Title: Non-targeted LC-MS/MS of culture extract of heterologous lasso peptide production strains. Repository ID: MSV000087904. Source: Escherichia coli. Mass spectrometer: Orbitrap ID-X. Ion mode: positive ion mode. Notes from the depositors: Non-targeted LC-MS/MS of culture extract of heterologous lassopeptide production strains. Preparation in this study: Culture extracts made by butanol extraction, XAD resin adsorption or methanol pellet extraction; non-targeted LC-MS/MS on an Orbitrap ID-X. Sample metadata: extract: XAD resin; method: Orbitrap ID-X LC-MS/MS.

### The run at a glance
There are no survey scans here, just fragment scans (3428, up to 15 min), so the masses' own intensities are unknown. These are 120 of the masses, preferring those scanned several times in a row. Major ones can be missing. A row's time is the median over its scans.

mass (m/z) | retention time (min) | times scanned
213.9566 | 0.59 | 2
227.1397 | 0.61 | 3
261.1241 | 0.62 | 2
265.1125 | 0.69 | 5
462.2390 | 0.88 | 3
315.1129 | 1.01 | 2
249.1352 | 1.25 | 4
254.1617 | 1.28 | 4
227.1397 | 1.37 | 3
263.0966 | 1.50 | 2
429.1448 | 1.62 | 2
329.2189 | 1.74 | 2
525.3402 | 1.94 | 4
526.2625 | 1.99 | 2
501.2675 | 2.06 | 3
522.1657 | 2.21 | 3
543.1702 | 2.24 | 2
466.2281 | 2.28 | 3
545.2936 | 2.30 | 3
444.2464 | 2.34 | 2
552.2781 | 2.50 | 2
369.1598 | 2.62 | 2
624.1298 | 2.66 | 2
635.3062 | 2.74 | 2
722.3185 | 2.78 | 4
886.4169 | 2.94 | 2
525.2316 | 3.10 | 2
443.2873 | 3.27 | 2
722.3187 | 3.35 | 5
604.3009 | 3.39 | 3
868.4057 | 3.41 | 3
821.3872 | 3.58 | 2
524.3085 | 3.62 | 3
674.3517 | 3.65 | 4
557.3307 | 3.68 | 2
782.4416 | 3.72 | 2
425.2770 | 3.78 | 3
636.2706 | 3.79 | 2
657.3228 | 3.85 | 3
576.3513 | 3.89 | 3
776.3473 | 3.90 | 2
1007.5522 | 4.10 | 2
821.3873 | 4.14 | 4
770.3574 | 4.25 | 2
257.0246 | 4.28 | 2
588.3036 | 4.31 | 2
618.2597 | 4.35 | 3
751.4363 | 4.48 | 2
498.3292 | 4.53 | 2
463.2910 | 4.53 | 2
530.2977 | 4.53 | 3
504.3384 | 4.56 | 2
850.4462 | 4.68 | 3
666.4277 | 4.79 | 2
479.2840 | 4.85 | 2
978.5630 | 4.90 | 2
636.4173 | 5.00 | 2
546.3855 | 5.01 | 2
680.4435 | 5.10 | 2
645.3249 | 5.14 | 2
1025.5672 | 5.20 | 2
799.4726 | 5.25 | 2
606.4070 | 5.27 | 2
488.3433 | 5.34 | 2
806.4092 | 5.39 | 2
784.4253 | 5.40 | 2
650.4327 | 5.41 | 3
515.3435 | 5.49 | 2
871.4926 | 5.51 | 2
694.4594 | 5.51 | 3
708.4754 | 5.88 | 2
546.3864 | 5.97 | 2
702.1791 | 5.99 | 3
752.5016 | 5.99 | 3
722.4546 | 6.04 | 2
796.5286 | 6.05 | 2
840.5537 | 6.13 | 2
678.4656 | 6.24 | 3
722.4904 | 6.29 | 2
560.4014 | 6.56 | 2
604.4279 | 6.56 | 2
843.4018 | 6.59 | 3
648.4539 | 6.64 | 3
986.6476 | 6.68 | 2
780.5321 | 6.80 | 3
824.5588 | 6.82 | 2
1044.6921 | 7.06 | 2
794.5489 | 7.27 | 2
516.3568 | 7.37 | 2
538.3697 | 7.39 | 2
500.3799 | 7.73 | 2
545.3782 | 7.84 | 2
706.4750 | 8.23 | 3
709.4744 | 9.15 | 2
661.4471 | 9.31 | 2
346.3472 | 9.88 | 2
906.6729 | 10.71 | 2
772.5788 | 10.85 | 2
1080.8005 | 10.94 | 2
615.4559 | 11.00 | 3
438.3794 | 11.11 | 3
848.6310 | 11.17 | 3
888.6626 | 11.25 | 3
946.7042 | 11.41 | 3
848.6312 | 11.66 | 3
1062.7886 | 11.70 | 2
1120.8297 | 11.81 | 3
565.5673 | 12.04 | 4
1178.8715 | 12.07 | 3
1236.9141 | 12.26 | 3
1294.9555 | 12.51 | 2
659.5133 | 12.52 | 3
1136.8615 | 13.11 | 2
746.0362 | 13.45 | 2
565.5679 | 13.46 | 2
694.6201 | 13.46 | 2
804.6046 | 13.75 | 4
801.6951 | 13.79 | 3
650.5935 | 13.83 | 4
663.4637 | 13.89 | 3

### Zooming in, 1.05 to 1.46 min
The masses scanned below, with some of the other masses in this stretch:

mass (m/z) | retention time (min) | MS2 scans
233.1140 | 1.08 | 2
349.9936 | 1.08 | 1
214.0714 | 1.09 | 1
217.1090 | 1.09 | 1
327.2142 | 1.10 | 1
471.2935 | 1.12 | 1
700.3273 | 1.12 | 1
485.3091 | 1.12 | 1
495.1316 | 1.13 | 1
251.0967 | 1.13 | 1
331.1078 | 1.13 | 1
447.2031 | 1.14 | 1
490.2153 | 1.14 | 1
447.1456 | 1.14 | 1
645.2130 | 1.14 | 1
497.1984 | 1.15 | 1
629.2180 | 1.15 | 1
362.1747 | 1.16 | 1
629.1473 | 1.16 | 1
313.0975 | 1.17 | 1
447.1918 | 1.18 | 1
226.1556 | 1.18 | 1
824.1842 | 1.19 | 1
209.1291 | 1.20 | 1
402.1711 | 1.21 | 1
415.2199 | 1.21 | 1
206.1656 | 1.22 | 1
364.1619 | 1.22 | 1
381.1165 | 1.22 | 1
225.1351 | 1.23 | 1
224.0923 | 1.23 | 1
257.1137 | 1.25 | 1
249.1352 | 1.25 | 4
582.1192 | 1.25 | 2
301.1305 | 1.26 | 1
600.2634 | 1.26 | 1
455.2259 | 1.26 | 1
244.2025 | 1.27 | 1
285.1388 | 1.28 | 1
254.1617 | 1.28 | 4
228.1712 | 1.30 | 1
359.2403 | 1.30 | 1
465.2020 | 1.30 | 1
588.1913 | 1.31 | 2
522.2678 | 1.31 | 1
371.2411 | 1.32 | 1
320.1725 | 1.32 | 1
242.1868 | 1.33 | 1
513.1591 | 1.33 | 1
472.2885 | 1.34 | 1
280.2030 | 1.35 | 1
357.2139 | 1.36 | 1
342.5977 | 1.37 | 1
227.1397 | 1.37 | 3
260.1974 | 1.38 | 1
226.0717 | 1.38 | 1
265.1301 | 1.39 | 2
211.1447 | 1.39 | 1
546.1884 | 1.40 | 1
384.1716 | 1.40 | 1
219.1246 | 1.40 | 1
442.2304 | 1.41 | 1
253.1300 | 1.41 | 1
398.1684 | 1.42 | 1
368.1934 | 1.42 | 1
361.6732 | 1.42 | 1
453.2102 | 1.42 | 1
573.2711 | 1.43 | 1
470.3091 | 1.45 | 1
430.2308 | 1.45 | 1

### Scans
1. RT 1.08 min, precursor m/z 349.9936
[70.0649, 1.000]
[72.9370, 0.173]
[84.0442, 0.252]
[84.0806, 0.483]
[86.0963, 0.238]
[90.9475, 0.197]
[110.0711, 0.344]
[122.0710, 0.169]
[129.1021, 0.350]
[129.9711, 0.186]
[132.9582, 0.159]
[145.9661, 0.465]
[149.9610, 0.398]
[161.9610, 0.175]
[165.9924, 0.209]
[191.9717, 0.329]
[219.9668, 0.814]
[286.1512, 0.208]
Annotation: Reads as iron adduct ion (FeC10H14O10+). Confidence 0.76.

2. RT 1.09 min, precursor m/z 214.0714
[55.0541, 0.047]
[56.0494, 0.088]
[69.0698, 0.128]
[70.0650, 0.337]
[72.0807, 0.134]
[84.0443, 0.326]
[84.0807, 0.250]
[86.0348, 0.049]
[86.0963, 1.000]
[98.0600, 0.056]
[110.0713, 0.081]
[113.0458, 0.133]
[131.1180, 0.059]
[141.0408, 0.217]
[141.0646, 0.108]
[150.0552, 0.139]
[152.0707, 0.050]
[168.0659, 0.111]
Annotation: Ion formula C9H12NO5+; adduct and structure open.

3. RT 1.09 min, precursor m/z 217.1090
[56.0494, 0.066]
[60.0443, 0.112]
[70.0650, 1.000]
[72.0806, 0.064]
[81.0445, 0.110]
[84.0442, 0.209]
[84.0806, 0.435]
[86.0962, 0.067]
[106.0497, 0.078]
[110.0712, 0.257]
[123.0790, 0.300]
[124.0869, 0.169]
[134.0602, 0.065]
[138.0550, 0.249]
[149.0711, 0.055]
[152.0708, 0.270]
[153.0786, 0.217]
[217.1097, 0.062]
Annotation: [M+H-H2O]+ of C11H14N4O2; best candidate, uncertain: Cyclo(his-pro), O=C1C(Cc2cnc[nH]2)N=C(O)C2CCCN12. This ion alone may not settle the call. Confidence 0.55.
Fragment ions:
- m/z 217.1097 precursor
- m/z 149.0711 C8H9N2O+
- m/z 134.0602 C8H8NO+
- m/z 124.0869 C6H10N3+
- m/z 123.0790 C6H9N3+•
- m/z 110.0712 C5H8N3+
- m/z 84.0806 C5H10N+
- m/z 84.0442 C4H6NO+
- m/z 81.0445 C4H5N2+
- m/z 70.0650 C4H8N+
- m/z 60.0443 C2H6NO+
- m/z 56.0494 C3H6N+

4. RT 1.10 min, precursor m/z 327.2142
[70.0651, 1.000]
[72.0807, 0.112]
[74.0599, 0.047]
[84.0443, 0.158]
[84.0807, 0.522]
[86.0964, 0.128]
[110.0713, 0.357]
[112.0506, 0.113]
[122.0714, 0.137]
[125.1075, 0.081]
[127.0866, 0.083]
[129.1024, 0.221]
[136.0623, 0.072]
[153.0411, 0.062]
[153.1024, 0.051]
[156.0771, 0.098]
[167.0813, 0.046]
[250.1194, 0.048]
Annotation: Ion formula probably C14H27N6O3+. This ion alone may not settle the call. Confidence 0.62.
Fragment ions:
- m/z 167.0813 C8H11N2O2+
- m/z 156.0771 C6H10N3O2+
- m/z 153.1024 C8H13N2O+
- m/z 153.0411 C5H5N4O2+
- m/z 136.0623 C5H6N5+
- m/z 129.1024 C6H13N2O+
- m/z 127.0866 C6H11N2O+
- m/z 125.1075 C7H13N2+
- m/z 122.0714 C6H8N3+
- m/z 112.0506 C4H6N3O+
- m/z 110.0713 C5H8N3+
- m/z 86.0964 C5H12N+
- m/z 84.0807 C5H10N+
- m/z 84.0443 C4H6NO+
- m/z 74.0599 C3H8NO+
- m/z 72.0807 C4H10N+
- m/z 70.0651 C4H8N+

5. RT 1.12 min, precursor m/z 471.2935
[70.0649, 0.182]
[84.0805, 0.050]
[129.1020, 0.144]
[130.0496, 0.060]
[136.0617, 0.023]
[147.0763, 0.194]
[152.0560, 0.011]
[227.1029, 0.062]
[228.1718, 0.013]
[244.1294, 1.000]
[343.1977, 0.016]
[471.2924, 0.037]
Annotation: Ion formula C21H39N6O6+; adduct and structure open. Confidence 1.00. Class: Carboxylic acids and derivatives.
Fragment ions:
- m/z 471.2924 precursor
- m/z 244.1294 C10H18N3O4+
- m/z 227.1029 C10H15N2O4+
- m/z 147.0763 C5H11N2O3+
- m/z 130.0496 C5H8NO3+
- m/z 129.1020 C6H13N2O+
- m/z 84.0805 C5H10N+
- m/z 70.0649 C4H8N+

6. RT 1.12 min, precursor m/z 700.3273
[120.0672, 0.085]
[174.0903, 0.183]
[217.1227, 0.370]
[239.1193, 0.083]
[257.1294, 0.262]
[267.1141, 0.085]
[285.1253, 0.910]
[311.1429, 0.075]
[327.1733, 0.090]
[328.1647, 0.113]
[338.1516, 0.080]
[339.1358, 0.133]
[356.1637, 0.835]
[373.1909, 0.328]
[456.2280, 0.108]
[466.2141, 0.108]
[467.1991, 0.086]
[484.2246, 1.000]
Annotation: Best formula C37H42FN7O6 as [M+H]+; not identified further.
Fragment ions:
- m/z 267.1141 C13H16FN2O3+
- m/z 239.1193 C12H16FN2O2+

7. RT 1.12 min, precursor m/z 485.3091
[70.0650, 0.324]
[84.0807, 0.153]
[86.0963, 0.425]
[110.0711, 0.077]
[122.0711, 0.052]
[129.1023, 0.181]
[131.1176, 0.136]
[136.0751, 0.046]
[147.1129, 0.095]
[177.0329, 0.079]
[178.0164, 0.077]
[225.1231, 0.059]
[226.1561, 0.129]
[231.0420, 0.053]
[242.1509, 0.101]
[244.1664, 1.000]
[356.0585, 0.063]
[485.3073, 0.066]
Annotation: C22H41N6O6+; most likely C22H40N6O6 as [M+H]+. No structure assigned. Confidence 0.95. Class: Polypeptides.
Structure candidates for C22H40N6O6 [M+H]+, most likely first:
- CCC(C)C(N)C(=O)NC(CCC(N)=O)C(=O)N1CCCC1C(=O)NC(CCCCN)C(=O)O (in silico) 0.17
- CC(C)CC(N)C(=O)NC(CCC(N)=O)C(=O)N1CCCC1C(=O)NC(CCCCN)C(=O)O (in silico) 0.03
- other 0.80
Fragment ions:
- m/z 485.3073 precursor
- m/z 244.1664 C11H22N3O3+
- m/z 242.1509 C11H20N3O3+
- m/z 225.1231 C11H17N2O3+
- m/z 147.1129 C6H15N2O2+
- m/z 136.0751 C8H10NO+
- m/z 131.1176 C6H15N2O+
- m/z 129.1023 C6H13N2O+
- m/z 122.0711 C6H8N3+
- m/z 110.0711 C5H8N3+
- m/z 86.0963 C5H12N+
- m/z 84.0807 C5H10N+
- m/z 70.0650 C4H8N+

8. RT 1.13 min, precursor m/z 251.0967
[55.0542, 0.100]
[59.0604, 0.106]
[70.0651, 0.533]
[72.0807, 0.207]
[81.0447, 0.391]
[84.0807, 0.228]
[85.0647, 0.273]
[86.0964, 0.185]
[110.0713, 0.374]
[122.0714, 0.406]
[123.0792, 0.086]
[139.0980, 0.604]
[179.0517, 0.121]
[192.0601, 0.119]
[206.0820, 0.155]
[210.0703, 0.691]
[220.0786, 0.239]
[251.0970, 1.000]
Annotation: Ion formula probably C11H15N4OS+. Confidence 0.70.
Fragment ions:
- m/z 251.0970 precursor
- m/z 220.0786 C10H12N4S+•
- m/z 210.0703 C9H12N3OS+
- m/z 139.0980 C6H11N4+
- m/z 123.0792 C6H9N3+•
- m/z 122.0714 C6H8N3+
- m/z 110.0713 C5H8N3+
- m/z 86.0964 C5H12N+
- m/z 85.0647 C5H9O+
- m/z 84.0807 C5H10N+
- m/z 81.0447 C4H5N2+
- m/z 72.0807 C4H10N+
- m/z 70.0651 C4H8N+
- m/z 59.0604 C2H7N2+
- m/z 55.0542 C4H7+

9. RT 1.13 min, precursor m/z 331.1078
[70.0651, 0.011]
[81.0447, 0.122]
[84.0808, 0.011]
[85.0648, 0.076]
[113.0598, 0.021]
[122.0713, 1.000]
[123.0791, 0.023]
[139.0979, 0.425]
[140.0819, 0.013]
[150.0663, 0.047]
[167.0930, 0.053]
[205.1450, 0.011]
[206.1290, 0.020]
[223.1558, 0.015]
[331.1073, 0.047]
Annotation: C12H19N4O5S+; most likely C12H18N4O5S as [M+H]+. No structure assigned. Confidence 0.95.
Structure candidates for C12H18N4O5S [M+H]+, most likely first:
- CC(=C(CCO)S(=O)(=O)O)N(C=O)Cc1cnc(C)nc1N 0.34
- other 0.66
Fragment ions:
- m/z 331.1073 precursor
- m/z 167.0930 C7H11N4O+
- m/z 150.0663 C7H8N3O+
- m/z 139.0979 C6H11N4+
- m/z 122.0713 C6H8N3+
- m/z 85.0648 C5H9O+
- m/z 81.0447 C4H5N2+

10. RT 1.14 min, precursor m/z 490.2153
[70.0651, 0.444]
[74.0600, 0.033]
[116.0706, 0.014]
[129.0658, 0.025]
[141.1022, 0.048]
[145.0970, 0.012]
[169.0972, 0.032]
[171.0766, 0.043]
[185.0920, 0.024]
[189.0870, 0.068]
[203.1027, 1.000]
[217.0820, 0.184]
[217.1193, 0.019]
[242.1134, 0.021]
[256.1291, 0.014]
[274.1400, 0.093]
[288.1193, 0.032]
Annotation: C19H32N5O10+; most likely C19H31N5O10 as [M+H]+. No structure assigned. Confidence 1.00. Class: Polypeptides.
Fragment ions:
- m/z 274.1400 C11H20N3O5+
- m/z 217.0820 C8H13N2O5+
- m/z 203.1027 C8H15N2O4+
- m/z 189.0870 C7H13N2O4+
- m/z 171.0766 C7H11N2O3+
- m/z 141.1022 C7H13N2O+
- m/z 70.0651 C4H8N+

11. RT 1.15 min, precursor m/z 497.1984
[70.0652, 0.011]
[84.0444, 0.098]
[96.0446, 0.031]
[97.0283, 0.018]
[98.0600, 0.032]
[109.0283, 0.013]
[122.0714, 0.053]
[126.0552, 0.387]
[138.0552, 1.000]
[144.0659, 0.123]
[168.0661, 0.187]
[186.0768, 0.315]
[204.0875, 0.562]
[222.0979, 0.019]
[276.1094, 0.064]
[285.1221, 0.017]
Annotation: C19H32N2O13, seen as [M+H]+. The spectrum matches (NAG)(NAM)-None, CC(=O)NC1C(OC2C(CO)OC(O)C(NC(C)=O)C2OC(C)C(=O)O)OC(CO)C(O)C1O (MSI level 2). Class: Organic oxygen compounds > Organooxygen compounds.
Fragment ions:
- m/z 204.0875 C8H14NO5+ HexNAc oxonium
- m/z 186.0768 C8H12NO4+
- m/z 168.0661 C8H10NO3+
- m/z 144.0659 C6H10NO3+
- m/z 138.0552 C7H8NO2+
- m/z 126.0552 C6H8NO2+
- m/z 98.0600 C5H8NO+
- m/z 84.0444 C4H6NO+

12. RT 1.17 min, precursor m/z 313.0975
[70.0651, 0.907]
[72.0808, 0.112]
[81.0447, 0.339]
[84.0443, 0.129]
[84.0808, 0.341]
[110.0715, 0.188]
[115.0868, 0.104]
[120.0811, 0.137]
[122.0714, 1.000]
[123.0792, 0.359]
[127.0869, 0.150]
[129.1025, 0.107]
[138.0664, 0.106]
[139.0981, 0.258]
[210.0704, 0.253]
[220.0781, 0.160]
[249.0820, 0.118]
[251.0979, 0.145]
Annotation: Ion formula probably C12H17N4O4S+. This ion alone may not settle the call. Confidence 0.89.
Fragment ions:
- m/z 220.0781 C10H12N4S+•
- m/z 210.0704 C9H12N3OS+
- m/z 139.0981 C6H11N4+
- m/z 138.0664 C6H8N3O+
- m/z 129.1025 C6H13N2O+
- m/z 127.0869 C6H11N2O+
- m/z 123.0792 C6H9N3+•
- m/z 122.0714 C6H8N3+
- m/z 120.0811 C8H10N+
- m/z 115.0868 C5H11N2O+
- m/z 110.0715 C5H8N3+
- m/z 84.0808 C5H10N+
- m/z 84.0443 C4H6NO+
- m/z 81.0447 C4H5N2+
- m/z 72.0808 C4H10N+
- m/z 70.0651 C4H8N+

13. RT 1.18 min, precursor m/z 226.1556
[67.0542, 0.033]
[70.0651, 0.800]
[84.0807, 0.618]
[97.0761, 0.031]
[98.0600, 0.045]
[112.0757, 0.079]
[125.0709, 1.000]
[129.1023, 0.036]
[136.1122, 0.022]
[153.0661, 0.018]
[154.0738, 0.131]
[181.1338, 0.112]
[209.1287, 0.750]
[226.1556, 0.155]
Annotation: Ion formula C11H20N3O2+; adduct and structure open. Confidence 0.99. Class: Carboxylic acids and derivatives.
Fragment ions:
- m/z 226.1556 precursor
- m/z 209.1287 C11H17N2O2+
- m/z 181.1338 C10H17N2O+
- m/z 154.0738 C7H10N2O2+•
- m/z 125.0709 C6H9N2O+
- m/z 112.0757 C6H10NO+
- m/z 98.0600 C5H8NO+
- m/z 84.0807 C5H10N+
- m/z 70.0651 C4H8N+

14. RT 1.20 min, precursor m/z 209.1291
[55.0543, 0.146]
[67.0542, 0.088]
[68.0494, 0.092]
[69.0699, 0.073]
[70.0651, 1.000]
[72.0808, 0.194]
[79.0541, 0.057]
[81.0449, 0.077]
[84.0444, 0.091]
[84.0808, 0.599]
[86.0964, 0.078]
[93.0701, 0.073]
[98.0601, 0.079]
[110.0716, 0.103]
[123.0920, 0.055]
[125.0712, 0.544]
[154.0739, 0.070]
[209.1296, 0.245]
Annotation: Ion formula C11H17N2O2+; adduct and structure open. Confidence 0.99. Class: Carboxylic acids and derivatives.
Fragment ions:
- m/z 209.1296 precursor
- m/z 125.0712 C6H9N2O+
- m/z 123.0920 C7H11N2+
- m/z 98.0601 C5H8NO+
- m/z 93.0701 C7H9+
- m/z 86.0964 C5H12N+
- m/z 84.0808 C5H10N+
- m/z 84.0444 C4H6NO+
- m/z 81.0449 C4H5N2+
- m/z 79.0541 C6H7+
- m/z 72.0808 C4H10N+
- m/z 70.0651 C4H8N+
- m/z 69.0699 C5H9+
- m/z 68.0494 C4H6N+
- m/z 67.0542 C5H7+
- m/z 55.0543 C4H7+

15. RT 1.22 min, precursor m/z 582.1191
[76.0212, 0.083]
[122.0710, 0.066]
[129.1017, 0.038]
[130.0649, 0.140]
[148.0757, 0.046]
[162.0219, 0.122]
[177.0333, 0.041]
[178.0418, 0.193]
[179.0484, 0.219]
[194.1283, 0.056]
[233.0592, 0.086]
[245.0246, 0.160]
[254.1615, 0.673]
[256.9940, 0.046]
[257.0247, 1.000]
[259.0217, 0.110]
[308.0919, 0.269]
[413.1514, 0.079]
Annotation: Small ions: 130.0649 C9H8N+, 122.0710 C6H8N3+.

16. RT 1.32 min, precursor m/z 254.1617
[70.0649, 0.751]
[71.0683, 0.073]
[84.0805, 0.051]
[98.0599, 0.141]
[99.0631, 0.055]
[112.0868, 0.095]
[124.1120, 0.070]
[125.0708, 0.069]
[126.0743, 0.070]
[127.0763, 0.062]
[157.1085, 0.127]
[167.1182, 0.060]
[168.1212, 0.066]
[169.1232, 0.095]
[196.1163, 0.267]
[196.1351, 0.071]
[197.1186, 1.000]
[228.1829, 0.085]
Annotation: Ion formula C11H20N5O2+; adduct and structure open. A better scan would help confirm this. Some main peaks are unassigned, so the spectrum may be mixed.

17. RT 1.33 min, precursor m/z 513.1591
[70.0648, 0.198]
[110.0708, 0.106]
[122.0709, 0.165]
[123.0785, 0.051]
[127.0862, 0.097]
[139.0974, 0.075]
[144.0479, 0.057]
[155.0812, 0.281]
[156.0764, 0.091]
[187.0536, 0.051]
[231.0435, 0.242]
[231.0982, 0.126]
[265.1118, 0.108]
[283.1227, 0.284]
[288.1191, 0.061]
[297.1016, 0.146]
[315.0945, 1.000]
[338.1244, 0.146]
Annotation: Small ions: 156.0764 C6H10N3O2+, 139.0974 C6H11N4+, 122.0709 C6H8N3+, 110.0708 C5H8N3+, 70.0648 C4H8N+.

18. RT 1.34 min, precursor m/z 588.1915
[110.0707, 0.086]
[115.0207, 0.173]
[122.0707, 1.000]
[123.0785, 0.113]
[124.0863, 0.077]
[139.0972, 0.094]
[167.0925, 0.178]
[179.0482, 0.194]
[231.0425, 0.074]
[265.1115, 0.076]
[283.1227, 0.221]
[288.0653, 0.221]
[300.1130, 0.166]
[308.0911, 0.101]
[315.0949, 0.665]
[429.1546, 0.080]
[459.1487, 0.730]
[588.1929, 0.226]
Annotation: C22H34N7O8S2+; most likely C22H33N7O8S2 as [M+H]+. No structure assigned. Confidence 0.86.
Structure candidates for C22H33N7O8S2 [M+H]+, most likely first:
- CC(=C(CCO)SSCC(NC(=O)CCC(N)C(=O)O)C(=O)NCC(=O)O)N(C=O)Cc1cnc(C)nc1N (in silico) 0.15
- other 0.85
Fragment ions:
- m/z 588.1929 precursor
- m/z 459.1487 C17H27N6O5S2+
- m/z 167.0925 C7H11N4O+
- m/z 139.0972 C6H11N4+
- m/z 124.0863 C6H10N3+
- m/z 123.0785 C6H9N3+•
- m/z 122.0707 C6H8N3+
- m/z 115.0207 C5H7OS+
- m/z 110.0707 C5H8N3+

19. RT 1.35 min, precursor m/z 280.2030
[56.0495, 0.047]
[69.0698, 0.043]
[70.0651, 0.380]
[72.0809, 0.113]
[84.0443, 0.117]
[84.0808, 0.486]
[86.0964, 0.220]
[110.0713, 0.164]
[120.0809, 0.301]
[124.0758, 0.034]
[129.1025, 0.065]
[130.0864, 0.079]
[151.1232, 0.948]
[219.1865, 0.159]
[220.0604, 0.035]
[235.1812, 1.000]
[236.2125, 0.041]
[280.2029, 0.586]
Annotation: Ion formula probably C15H26N3O2+. Confidence 0.61.
Fragment ions:
- m/z 280.2029 precursor
- m/z 236.2125 C14H26N3+
- m/z 235.1812 C14H23N2O+
- m/z 219.1865 C14H23N2+
- m/z 151.1232 C9H15N2+
- m/z 130.0864 C6H12NO2+
- m/z 129.1025 C6H13N2O+
- m/z 120.0809 C8H10N+
- m/z 110.0713 C5H8N3+
- m/z 86.0964 C5H12N+
- m/z 84.0808 C5H10N+
- m/z 84.0443 C4H6NO+
- m/z 72.0809 C4H10N+
- m/z 70.0651 C4H8N+
- m/z 69.0698 C5H9+
- m/z 56.0495 C3H6N+

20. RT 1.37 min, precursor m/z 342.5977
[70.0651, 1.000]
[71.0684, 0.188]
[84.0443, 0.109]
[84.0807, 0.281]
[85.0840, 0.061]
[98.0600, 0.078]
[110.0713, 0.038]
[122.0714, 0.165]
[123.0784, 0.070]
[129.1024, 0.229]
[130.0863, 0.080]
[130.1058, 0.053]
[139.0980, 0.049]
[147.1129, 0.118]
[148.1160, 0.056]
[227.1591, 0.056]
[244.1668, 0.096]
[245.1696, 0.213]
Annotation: Small ions: 130.0863 C6H12NO2+, 129.1024 C6H13N2O+, 122.0714 C6H8N3+, 98.0600 C5H8NO+, 84.0807 C5H10N+, 84.0443 C4H6NO+, 70.0651 C4H8N+.

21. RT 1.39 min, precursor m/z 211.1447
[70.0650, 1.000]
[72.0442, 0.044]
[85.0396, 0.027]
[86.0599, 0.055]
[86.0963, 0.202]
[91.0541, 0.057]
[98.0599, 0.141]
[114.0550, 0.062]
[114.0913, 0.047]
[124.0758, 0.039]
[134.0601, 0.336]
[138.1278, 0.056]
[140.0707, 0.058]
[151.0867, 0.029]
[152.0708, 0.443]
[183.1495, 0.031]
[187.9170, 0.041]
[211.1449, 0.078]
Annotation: [M+H]+ of C11H18N2O2; a weak lead is Cyclo(proline-leucine), CC(C)CC1NC(=O)C2CCCN2C1=O or something close to it. Confidence 0.52. Class: Carboxylic acids and derivatives.
Structure candidates for C11H18N2O2 [M+H]+, most likely first:
- Cyclo(proline-leucine), CC(C)CC1NC(=O)C2CCCN2C1=O 0.33
- other 0.67
Fragment ions:
- m/z 211.1449 precursor
- m/z 152.0708 C8H10NO2+
- m/z 140.0707 C7H10NO2+
- m/z 138.1278 C9H16N+
- m/z 134.0601 C8H8NO+
- m/z 114.0913 C6H12NO+
- m/z 114.0550 C5H8NO2+
- m/z 98.0599 C5H8NO+
- m/z 91.0541 C7H7+
- m/z 86.0963 C5H12N+
- m/z 86.0599 C4H8NO+
- m/z 72.0442 C3H6NO+
- m/z 70.0650 C4H8N+

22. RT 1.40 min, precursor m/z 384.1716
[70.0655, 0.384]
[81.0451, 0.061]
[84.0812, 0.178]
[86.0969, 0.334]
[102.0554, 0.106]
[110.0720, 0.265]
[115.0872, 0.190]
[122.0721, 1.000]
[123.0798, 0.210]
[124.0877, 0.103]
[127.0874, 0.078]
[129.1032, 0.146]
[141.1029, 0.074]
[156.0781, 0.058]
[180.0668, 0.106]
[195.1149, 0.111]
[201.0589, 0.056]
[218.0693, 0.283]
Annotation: Small ions: 141.1029 C7H13N2O+, 115.0872 C5H11N2O+, 102.0554 C4H8NO2+, 86.0969 C5H12N+, 84.0812 C5H10N+, 81.0451 C4H5N2+, 70.0655 C4H8N+.

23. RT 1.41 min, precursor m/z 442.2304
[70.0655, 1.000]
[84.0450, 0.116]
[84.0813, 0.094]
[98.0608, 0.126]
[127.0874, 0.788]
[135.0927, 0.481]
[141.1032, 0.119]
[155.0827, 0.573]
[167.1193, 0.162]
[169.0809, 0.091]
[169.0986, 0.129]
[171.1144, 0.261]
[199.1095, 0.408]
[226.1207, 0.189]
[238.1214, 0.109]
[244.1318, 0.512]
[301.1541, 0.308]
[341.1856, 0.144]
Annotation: C19H32N5O7+; most likely C19H31N5O7 as [M+H]+. No structure assigned. A better scan would help confirm this. Confidence 0.91.
Fragment ions:
- m/z 341.1856 C18H23N5O2+•
- m/z 301.1541 C17H21N2O3+
- m/z 244.1318 C13H16N4O+•
- m/z 238.1214 C14H14N4+•
- m/z 141.1032 C7H13N2O+
- m/z 135.0927 C8H11N2+
- m/z 127.0874 C6H11N2O+
- m/z 98.0608 C5H8NO+
- m/z 84.0813 C5H10N+
- m/z 84.0450 C4H6NO+
- m/z 70.0655 C4H8N+

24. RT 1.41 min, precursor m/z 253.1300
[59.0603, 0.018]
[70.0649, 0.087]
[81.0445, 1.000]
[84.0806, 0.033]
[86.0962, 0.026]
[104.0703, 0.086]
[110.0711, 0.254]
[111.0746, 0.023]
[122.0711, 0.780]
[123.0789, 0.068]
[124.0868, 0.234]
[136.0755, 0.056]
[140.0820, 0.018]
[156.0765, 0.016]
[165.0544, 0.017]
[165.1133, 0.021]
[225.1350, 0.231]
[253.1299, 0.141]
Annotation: Ion formula probably C11H17N4O3+. Confidence 0.53.
Fragment ions:
- m/z 253.1299 precursor
- m/z 225.1350 C10H17N4O2+
- m/z 136.0755 C8H10NO+
- m/z 124.0868 C6H10N3+
- m/z 122.0711 C6H8N3+
- m/z 110.0711 C5H8N3+
- m/z 104.0703 C4H10NO2+
- m/z 81.0445 C4H5N2+
- m/z 70.0649 C4H8N+

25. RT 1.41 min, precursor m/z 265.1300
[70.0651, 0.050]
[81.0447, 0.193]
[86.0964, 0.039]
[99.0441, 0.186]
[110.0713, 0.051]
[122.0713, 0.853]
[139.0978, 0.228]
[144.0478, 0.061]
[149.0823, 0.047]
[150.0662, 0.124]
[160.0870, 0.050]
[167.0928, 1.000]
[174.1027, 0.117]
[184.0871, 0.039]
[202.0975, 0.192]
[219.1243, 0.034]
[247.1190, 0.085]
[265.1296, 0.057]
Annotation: C12H17N4O3+; most likely C12H16N4O3 as [M+H]+. No structure assigned. Confidence 0.74.
Fragment ions:
- m/z 265.1296 precursor
- m/z 247.1190 C12H15N4O2+
- m/z 202.0975 C11H12N3O+
- m/z 174.1027 C10H12N3+
- m/z 167.0928 C7H11N4O+
- m/z 160.0870 C9H10N3+
- m/z 150.0662 C7H8N3O+
- m/z 149.0823 C7H9N4+
- m/z 139.0978 C6H11N4+
- m/z 122.0713 C6H8N3+
- m/z 110.0713 C5H8N3+
- m/z 99.0441 C5H7O2+
- m/z 81.0447 C4H5N2+
- m/z 70.0651 C4H8N+

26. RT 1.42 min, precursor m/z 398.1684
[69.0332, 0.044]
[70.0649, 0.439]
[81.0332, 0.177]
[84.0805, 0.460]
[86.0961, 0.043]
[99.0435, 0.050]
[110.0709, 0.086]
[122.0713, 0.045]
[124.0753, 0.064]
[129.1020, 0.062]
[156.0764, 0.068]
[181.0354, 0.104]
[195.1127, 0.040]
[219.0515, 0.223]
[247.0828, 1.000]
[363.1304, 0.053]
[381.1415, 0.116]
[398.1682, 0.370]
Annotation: Precursor loses NH3 to 381.1415. Formula candidates: C16H24N5O7+, score 0.58. If right, neutral C16H23N5O7, [M+H]+. If C16H24N5O7+: fragment formulas: 381.1415 C16H21N4O7+, 363.1304 C16H19N4O6+, 247.0828 C11H11N4O3+, 219.0515 C9H7N4O3+, 195.1127 C10H15N2O2+, 181.0354 C6H5N4O3+, 156.0764 C6H10N3O2+, 129.1020 C6H13N2O+, 124.0753 C7H10NO+, 122.0713 C6H8N3+, 110.0709 C5H8N3+, 99.0435 C5H7O2+, 86.0961 C5H12N+, 84.0805 C5H10N+, 81.0332 C5H5O+, 70.0649 C4H8N+, 69.0332 C4H5O+.

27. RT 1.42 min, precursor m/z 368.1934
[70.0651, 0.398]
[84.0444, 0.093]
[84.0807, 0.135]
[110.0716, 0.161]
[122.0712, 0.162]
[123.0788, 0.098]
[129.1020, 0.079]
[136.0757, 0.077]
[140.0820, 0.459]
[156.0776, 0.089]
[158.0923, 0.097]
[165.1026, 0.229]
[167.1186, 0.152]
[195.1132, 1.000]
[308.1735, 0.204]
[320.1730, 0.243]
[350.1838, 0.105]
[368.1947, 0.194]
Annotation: Ion formula probably C16H26N5O5+. Confidence 0.84.
Fragment ions:
- m/z 368.1947 precursor
- m/z 350.1838 C16H24N5O4+
- m/z 320.1730 C15H22N5O3+
- m/z 195.1132 C10H15N2O2+
- m/z 167.1186 C9H15N2O+
- m/z 165.1026 C9H13N2O+
- m/z 158.0923 C6H12N3O2+
- m/z 156.0776 C6H10N3O2+
- m/z 140.0820 C6H10N3O+
- m/z 136.0757 C8H10NO+
- m/z 129.1020 C6H13N2O+
- m/z 122.0712 C6H8N3+
- m/z 110.0716 C5H8N3+
- m/z 84.0807 C5H10N+
- m/z 84.0444 C4H6NO+
- m/z 70.0651 C4H8N+

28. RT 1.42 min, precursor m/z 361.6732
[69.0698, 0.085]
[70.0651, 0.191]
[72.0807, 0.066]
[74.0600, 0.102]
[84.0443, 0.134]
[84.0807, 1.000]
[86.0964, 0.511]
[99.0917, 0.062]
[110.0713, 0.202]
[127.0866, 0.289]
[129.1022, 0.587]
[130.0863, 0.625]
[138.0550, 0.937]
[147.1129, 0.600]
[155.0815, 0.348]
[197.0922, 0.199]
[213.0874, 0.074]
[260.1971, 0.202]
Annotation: Small ions: 155.0815 C7H11N2O2+, 147.1129 C6H15N2O2+, 138.0550 C7H8NO2+, 130.0863 C6H12NO2+, 129.1022 C6H13N2O+, 127.0866 C6H11N2O+, 110.0713 C5H8N3+, 99.0917 C5H11N2+, 86.0964 C5H12N+, 84.0807 C5H10N+, 84.0443 C4H6NO+, 74.0600 C3H8NO+, 72.0807 C4H10N+, 70.0651 C4H8N+, 69.0698 C5H9+.

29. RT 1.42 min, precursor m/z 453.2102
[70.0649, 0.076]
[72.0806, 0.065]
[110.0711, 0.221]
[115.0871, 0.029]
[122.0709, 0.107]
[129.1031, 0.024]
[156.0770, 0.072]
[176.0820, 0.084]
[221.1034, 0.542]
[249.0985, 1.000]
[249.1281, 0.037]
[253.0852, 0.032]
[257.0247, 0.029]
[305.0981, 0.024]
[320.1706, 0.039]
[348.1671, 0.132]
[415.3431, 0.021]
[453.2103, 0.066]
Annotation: Small ions: 156.0770 C6H10N3O2+, 122.0709 C6H8N3+, 110.0711 C5H8N3+, 72.0806 C4H10N+, 70.0649 C4H8N+. Formula candidates: C19H29N6O7+, score 0.18.

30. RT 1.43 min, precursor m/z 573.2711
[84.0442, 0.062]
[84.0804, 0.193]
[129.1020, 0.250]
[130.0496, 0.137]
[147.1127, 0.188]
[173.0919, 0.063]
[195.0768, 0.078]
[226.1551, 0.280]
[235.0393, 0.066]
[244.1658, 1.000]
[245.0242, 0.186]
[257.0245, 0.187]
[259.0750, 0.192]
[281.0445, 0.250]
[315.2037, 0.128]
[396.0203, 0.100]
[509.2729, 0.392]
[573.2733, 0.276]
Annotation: Small ions: 173.0919 C7H13N2O3+, 147.1127 C6H15N2O2+, 130.0496 C5H8NO3+, 84.0804 C5H10N+, 84.0442 C4H6NO+.

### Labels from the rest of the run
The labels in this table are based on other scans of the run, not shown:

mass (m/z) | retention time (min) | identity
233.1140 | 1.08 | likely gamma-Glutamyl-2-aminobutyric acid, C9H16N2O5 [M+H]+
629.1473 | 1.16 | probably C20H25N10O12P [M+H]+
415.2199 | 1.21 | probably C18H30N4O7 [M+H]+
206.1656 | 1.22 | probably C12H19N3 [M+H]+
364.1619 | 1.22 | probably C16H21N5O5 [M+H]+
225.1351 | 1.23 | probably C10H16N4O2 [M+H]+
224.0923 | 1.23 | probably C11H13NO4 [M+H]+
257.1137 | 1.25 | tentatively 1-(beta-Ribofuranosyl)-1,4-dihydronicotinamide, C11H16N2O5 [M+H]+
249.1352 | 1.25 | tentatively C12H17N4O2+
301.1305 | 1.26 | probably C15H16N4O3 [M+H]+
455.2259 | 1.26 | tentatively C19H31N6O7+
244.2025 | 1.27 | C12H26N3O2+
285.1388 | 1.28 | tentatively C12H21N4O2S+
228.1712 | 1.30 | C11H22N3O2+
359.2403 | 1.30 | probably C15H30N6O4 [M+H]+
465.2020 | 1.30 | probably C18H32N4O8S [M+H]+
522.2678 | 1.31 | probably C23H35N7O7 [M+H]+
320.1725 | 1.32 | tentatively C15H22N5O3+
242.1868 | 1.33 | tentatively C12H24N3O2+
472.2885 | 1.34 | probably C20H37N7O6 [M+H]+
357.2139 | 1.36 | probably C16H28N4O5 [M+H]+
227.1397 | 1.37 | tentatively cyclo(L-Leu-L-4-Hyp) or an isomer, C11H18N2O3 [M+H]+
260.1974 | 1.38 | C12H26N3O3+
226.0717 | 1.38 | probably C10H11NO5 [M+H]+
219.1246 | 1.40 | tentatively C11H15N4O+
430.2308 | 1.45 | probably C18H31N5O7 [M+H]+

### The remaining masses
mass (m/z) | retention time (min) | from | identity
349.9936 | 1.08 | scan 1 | probably an iron adduct ion
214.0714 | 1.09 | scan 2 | probably C9H12NO5+
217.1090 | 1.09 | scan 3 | tentatively Cyclo(his-pro), C11H14N4O2 [M+H-H2O]+
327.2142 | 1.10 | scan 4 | tentatively C14H27N6O3+
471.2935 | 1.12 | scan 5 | C21H39N6O6+
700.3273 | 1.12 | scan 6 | probably C37H42FN7O6 [M+H]+
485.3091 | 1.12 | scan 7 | probably C22H40N6O6 [M+H]+
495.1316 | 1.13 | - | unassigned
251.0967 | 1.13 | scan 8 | tentatively C11H15N4OS+
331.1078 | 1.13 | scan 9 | probably C12H18N4O5S [M+H]+
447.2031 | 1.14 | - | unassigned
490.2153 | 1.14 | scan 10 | probably C19H31N5O10 [M+H]+
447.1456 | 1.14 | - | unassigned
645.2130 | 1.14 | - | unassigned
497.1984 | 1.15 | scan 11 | putatively (NAG)(NAM)-None, C19H32N2O13 [M+H]+
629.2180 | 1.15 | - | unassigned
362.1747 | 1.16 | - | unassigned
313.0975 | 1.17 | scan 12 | tentatively C12H17N4O4S+
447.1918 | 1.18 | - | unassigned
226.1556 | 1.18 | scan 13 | C11H20N3O2+
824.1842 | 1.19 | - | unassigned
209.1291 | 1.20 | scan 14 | C11H17N2O2+
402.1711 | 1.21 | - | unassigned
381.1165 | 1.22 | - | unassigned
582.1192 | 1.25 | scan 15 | unassigned
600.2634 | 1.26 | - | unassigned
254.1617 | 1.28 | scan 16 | probably C11H20N5O2+ (the spectrum may be mixed)
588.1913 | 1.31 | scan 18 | probably C22H33N7O8S2 [M+H]+
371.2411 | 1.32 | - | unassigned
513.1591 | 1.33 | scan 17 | unassigned
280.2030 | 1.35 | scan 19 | tentatively C15H26N3O2+
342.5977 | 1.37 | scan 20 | unassigned
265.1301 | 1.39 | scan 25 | probably C12H16N4O3 [M+H]+
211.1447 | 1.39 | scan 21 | tentatively Cyclo(proline-leucine) or an isomer, C11H18N2O2 [M+H]+
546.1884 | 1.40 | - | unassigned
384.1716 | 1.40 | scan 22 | unassigned
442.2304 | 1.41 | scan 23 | probably C19H31N5O7 [M+H]+
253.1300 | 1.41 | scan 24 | tentatively C11H17N4O3+
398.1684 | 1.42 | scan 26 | unassigned
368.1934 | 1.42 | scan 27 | tentatively C16H26N5O5+
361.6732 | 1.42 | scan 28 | unassigned
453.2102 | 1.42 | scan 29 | unassigned
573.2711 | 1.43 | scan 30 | unassigned
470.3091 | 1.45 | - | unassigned